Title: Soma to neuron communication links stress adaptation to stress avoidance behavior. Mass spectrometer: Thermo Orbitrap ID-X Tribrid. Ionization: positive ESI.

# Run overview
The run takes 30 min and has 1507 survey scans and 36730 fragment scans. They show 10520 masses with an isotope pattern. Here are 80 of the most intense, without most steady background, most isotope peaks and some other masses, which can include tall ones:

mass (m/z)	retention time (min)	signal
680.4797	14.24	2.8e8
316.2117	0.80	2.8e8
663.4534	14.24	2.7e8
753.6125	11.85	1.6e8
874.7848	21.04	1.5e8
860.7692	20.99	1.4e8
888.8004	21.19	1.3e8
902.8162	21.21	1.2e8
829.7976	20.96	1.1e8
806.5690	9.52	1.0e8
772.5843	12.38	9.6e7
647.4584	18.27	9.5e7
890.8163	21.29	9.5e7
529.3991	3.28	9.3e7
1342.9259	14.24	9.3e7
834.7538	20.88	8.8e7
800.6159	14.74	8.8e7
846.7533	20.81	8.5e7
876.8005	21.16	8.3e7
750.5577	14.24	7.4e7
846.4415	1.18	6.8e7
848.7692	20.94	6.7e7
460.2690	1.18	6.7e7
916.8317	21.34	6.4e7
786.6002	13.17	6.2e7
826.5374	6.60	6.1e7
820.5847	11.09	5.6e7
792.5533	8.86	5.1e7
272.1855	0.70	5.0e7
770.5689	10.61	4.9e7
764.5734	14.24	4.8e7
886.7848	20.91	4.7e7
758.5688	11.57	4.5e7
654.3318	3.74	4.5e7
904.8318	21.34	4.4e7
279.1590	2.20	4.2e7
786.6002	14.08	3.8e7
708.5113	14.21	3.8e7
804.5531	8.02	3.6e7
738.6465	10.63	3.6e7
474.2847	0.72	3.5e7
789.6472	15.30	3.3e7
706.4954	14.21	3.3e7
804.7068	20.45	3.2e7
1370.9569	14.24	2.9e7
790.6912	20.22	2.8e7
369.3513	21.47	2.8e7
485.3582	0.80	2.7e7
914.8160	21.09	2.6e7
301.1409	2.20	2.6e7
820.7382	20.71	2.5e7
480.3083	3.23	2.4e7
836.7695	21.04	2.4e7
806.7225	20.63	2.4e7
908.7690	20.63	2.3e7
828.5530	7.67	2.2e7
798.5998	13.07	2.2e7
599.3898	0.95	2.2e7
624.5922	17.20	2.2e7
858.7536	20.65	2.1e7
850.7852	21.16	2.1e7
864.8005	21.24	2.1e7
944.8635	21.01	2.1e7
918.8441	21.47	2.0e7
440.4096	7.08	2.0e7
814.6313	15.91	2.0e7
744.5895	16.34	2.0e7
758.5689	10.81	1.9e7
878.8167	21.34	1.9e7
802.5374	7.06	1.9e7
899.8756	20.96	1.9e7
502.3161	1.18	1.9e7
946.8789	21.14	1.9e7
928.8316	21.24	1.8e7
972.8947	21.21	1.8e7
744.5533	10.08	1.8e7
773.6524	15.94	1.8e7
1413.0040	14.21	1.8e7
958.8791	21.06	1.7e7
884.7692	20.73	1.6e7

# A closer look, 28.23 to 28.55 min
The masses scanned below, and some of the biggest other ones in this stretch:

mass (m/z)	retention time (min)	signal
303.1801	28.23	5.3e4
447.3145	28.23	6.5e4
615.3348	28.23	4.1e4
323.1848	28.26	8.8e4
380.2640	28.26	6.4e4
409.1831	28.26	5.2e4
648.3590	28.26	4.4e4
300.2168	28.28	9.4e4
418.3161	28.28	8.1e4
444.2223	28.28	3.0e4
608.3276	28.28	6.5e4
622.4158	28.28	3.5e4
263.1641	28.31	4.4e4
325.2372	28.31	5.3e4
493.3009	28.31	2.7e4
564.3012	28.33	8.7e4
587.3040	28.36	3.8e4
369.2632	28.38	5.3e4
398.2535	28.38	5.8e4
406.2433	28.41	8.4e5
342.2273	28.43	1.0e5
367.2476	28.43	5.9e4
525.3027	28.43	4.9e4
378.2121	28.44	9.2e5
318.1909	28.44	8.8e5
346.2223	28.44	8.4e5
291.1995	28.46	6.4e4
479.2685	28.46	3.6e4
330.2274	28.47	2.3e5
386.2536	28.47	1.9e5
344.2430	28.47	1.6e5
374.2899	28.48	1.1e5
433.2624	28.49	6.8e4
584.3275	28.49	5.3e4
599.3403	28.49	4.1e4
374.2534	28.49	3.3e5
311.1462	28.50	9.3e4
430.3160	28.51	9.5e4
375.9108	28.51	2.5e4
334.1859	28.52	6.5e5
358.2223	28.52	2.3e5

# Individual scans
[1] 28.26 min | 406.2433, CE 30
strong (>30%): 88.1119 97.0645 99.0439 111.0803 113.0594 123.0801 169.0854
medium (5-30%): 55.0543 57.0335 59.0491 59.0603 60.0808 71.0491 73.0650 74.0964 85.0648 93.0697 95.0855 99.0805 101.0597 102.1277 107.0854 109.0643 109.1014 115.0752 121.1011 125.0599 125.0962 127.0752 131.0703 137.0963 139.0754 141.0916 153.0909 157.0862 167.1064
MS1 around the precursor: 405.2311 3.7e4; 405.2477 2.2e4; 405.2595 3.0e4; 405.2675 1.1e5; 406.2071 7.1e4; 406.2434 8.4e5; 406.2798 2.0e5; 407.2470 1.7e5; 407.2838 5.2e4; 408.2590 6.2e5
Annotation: Best ion formula, uncertain: C19H36NO8+.
Peaks: 55.0543 = C4H7+ | 57.0335 = C3H5O+ | 59.0491 = C3H7O+ | 71.0491 = C4H7O+ | 73.0650 = C4H9O+ | 85.0648 = C5H9O+ | 93.0697 = C7H9+ | 95.0855 = C7H11+ | 97.0645 = C6H9O+ | 99.0439 = C5H7O2+ | 99.0805 = C6H11O+ | 101.0597 = C5H9O2+ | 107.0854 = C8H11+ | 109.0643 = C7H9O+ | 109.1014 = C8H13+ | 111.0803 = C7H11O+ | 113.0594 = C6H9O2+ | 115.0752 = C6H11O2+ | 121.1011 = C9H13+ | 123.0801 = C8H11O+ | 125.0599 = C7H9O2+ | 125.0962 = C8H13O+ | 127.0752 = C7H11O2+ | 131.0703 = C6H11O3+ | 137.0963 = C9H13O+ | 139.0754 = C8H11O2+ | 141.0916 = C8H13O2+ | 153.0909 = C9H13O2+ | 157.0862 = C8H13O3+ | 167.1064 = C10H15O2+ | 169.0854 = C9H13O3+

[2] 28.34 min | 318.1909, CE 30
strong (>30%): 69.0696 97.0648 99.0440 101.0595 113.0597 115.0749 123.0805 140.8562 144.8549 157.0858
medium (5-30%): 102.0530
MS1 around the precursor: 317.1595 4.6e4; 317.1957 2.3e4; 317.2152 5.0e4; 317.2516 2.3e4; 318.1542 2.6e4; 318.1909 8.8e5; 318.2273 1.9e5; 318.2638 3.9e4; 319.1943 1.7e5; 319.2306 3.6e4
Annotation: Best ion formula, uncertain: C15H28NO6+.
Peaks: 69.0696 = C5H9+ | 97.0648 = C6H9O+ | 99.0440 = C5H7O2+ | 101.0595 = C5H9O2+ | 113.0597 = C6H9O2+ | 115.0749 = C6H11O2+ | 123.0805 = C8H11O+ (C7H17NO5 lost) | 157.0858 = C8H13O3+ (C7H15NO3 lost)

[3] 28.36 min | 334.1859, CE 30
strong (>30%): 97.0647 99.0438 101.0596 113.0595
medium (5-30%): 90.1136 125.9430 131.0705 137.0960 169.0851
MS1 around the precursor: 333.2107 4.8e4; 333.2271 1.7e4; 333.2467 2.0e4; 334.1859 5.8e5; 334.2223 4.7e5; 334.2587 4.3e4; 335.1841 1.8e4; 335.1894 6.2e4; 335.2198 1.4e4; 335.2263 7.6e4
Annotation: Composition C15H28NO7+; not identified further.
Peaks: 97.0647 = C6H9O+ | 99.0438 = C5H7O2+ | 101.0596 = C5H9O2+ | 113.0595 = C6H9O2+ | 131.0705 = C6H11O3+ | 137.0960 = C9H13O+ (C6H15NO6 lost) | 169.0851 = C9H13O3+ (C6H15NO4 lost)

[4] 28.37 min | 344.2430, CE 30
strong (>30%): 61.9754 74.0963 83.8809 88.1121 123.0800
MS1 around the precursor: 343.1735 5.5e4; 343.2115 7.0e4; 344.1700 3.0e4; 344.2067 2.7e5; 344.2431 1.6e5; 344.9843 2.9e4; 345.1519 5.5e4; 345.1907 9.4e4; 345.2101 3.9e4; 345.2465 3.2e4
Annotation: Composition C18H34NO5+; not identified further.
Peaks: 74.0963 = C4H12N+ | 88.1121 = C5H14N+ | 123.0800 = C8H11O+

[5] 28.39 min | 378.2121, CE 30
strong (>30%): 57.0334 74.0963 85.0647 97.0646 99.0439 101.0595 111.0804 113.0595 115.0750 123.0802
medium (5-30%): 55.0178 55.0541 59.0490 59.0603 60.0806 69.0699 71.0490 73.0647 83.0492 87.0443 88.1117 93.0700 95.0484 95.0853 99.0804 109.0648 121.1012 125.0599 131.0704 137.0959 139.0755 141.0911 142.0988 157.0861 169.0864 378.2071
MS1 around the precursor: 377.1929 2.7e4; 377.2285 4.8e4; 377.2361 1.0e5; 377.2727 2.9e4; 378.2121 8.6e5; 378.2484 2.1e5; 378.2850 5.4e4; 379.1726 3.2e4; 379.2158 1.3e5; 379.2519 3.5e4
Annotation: Composition C17H32NO8+; not identified further.
Peaks: 55.0178 = C3H3O+ | 55.0541 = C4H7+ | 57.0334 = C3H5O+ | 59.0490 = C3H7O+ | 69.0699 = C5H9+ | 71.0490 = C4H7O+ | 73.0647 = C4H9O+ | 83.0492 = C5H7O+ | 85.0647 = C5H9O+ | 87.0443 = C4H7O2+ | 93.0700 = C7H9+ | 95.0484 = C6H7O+ | 95.0853 = C7H11+ | 97.0646 = C6H9O+ | 99.0439 = C5H7O2+ | 99.0804 = C6H11O+ | 101.0595 = C5H9O2+ | 109.0648 = C7H9O+ | 111.0804 = C7H11O+ | 113.0595 = C6H9O2+ | 115.0750 = C6H11O2+ | 121.1012 = C9H13+ | 123.0802 = C8H11O+ | 125.0599 = C7H9O2+ | 131.0704 = C6H11O3+ | 137.0959 = C9H13O+ | 139.0755 = C8H11O2+ | 141.0911 = C8H13O2+ | 157.0861 = C8H13O3+ | 169.0864 = C9H13O3+ | 378.2071 = C17H32NO8+ (precursor)

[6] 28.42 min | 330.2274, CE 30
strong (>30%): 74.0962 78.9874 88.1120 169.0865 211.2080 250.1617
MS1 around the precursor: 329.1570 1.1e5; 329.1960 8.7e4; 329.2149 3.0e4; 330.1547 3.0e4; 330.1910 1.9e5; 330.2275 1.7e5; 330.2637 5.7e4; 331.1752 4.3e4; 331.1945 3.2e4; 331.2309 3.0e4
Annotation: Best ion formula, uncertain: C17H32NO5+. This scan alone may not settle the call. The spectrum may be mixed.
Peaks: 74.0962 = C4H12N+ | 88.1120 = C5H14N+ | 169.0865 = C9H13O3+ (C8H19NO2 lost)

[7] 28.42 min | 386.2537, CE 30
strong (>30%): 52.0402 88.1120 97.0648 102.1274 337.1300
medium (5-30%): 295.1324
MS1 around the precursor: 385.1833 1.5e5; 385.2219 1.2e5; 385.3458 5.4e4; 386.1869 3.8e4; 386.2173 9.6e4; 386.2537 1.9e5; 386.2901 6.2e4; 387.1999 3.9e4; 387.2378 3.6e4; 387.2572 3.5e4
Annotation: Composition C20H36NO6+; not identified further. This scan alone may not settle the call. The spectrum may be mixed.
Peaks: 88.1120 = C5H14N+ | 97.0648 = C6H9O+ | 102.1274 = C6H16N+

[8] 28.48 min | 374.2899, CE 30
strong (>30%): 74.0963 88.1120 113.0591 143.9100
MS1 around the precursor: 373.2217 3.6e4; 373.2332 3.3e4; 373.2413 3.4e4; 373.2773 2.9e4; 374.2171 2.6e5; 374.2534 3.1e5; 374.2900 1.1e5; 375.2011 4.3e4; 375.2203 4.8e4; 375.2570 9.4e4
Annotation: Best ion formula, uncertain: C20H40NO5+. The spectrum may be mixed.
Peaks: 74.0963 = C4H12N+ | 88.1120 = C5H14N+ | 113.0591 = C6H9O2+

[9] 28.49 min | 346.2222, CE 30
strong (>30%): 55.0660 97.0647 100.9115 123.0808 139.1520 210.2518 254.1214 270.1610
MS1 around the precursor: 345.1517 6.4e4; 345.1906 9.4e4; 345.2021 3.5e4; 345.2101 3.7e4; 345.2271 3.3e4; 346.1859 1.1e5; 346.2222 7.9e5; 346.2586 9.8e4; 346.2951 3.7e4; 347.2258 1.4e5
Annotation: Best ion formula, uncertain: C17H32NO6+. Much of the strong signal is not assigned to this ion.

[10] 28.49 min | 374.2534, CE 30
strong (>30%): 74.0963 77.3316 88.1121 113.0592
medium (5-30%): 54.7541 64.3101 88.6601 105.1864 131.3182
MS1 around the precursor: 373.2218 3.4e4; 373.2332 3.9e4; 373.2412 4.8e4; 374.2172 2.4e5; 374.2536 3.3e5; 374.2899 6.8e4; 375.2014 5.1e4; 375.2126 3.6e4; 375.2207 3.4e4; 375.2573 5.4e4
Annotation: Best ion formula, uncertain: C19H36NO6+. Much of the strong signal is not assigned to this ion. The spectrum may be mixed.

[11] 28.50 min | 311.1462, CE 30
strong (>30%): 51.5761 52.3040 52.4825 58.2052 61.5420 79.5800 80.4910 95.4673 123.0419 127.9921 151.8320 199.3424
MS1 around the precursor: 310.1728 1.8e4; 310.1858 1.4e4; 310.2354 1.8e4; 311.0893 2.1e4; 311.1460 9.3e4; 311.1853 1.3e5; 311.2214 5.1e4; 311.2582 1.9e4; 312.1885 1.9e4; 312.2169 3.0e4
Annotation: Best ion formula, uncertain: C14H24NaO6+. This ion alone may not settle the call. Much of the strong signal is not assigned to this ion. The spectrum may be mixed.

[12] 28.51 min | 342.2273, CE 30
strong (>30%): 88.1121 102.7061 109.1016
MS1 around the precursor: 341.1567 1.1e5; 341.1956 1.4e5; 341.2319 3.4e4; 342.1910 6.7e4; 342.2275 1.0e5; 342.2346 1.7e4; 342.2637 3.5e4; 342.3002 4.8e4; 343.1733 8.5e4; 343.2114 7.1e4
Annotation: Composition C18H32NO5+; not identified further. This ion alone may not settle the call. The spectrum may be mixed.
Peaks: 88.1121 = C5H14N+ | 109.1016 = C8H13+

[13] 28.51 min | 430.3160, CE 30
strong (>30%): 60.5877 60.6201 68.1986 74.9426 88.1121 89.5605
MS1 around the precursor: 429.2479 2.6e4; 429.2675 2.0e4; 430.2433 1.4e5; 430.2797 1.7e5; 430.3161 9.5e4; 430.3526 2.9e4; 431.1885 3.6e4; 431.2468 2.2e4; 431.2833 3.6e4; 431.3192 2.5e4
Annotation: Best ion formula, uncertain: C23H44NO6+. This scan alone may not settle the call. Much of the strong signal is not assigned to this ion. The spectrum may be mixed.

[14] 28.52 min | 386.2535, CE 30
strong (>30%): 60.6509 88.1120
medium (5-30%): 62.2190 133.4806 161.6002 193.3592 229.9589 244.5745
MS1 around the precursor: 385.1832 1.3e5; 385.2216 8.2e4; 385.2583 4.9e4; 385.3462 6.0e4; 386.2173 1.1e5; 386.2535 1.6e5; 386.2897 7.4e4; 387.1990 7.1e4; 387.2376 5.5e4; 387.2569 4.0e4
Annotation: Composition C20H36NO6+; not identified further. This scan alone may not settle the call. Much of the strong signal is not assigned to this ion. The spectrum may be mixed.

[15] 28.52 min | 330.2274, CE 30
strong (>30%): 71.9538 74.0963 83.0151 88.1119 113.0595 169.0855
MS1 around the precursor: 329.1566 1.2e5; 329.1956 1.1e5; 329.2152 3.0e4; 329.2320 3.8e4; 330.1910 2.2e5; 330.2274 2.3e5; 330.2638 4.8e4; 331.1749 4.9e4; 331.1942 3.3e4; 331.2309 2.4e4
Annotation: Composition C17H32NO5+; not identified further. This scan alone may not settle the call. The spectrum may be mixed.
Peaks: 74.0963 = C4H12N+ | 88.1119 = C5H14N+ | 113.0595 = C6H9O2+ | 169.0855 = C9H13O3+ (C8H19NO2 lost)
Chance of each structure for C17H28O5 [M+NH4]+: Arteether, CCOC1OC2OC3(C)CCC4C(C)CCC(C1C)C24OO3: 0.23 | not listed: 0.77

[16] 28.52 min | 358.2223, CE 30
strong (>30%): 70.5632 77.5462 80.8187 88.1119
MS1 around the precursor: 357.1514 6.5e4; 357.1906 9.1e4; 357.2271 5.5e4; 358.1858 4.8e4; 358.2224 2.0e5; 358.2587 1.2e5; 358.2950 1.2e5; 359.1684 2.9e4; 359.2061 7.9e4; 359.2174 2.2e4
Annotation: Best ion formula, uncertain: C18H32NO6+. This ion alone may not settle the call. Much of the strong signal is not assigned to this ion. The spectrum may be mixed.

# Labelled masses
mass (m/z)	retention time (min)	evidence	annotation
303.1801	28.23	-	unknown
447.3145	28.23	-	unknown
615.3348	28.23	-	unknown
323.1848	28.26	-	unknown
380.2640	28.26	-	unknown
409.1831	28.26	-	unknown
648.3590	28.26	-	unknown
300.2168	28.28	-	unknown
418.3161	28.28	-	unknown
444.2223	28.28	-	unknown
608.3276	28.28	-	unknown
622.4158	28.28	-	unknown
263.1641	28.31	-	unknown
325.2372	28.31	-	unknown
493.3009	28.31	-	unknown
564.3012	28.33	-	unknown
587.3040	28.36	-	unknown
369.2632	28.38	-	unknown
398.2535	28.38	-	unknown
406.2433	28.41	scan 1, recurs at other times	tentatively C19H36NO8+ (perhaps background, or a peak's tail)
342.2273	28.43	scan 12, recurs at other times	probably C18H32NO5+ (the spectrum may be mixed) (perhaps background, or a peak's tail)
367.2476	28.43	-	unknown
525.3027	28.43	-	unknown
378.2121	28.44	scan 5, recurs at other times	C17H32NO8+ (perhaps background, or a peak's tail)
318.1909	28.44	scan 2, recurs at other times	tentatively C15H28NO6+ (perhaps background, or a peak's tail)
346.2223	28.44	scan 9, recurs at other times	tentatively C17H32NO6+ (the spectrum may be mixed) (perhaps background, or a peak's tail)
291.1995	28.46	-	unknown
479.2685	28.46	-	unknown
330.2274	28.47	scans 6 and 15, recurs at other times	tentatively C17H32NO5+ (the spectrum may be mixed) (perhaps background, or a peak's tail)
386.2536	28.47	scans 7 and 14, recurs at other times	probably C20H36NO6+ (the spectrum may be mixed) (perhaps background, or a peak's tail)
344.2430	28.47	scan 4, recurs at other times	C18H34NO5+ (perhaps background, or a peak's tail)
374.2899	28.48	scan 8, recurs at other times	tentatively C20H40NO5+ (the spectrum may be mixed) (perhaps background, or a peak's tail)
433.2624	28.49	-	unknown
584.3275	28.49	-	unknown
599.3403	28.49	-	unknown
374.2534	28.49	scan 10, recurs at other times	tentatively C19H36NO6+ (the spectrum may be mixed) (perhaps background, or a peak's tail)
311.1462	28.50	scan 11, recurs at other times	tentatively C14H24NaO6+ (the spectrum may be mixed) (perhaps background, or a peak's tail)
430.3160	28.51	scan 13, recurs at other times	tentatively C23H44NO6+ (the spectrum may be mixed) (perhaps background, or a peak's tail)
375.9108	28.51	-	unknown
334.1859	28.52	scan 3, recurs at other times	C15H28NO7+ (perhaps background, or a peak's tail)
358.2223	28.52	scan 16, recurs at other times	tentatively C18H32NO6+ (the spectrum may be mixed) (perhaps background, or a peak's tail)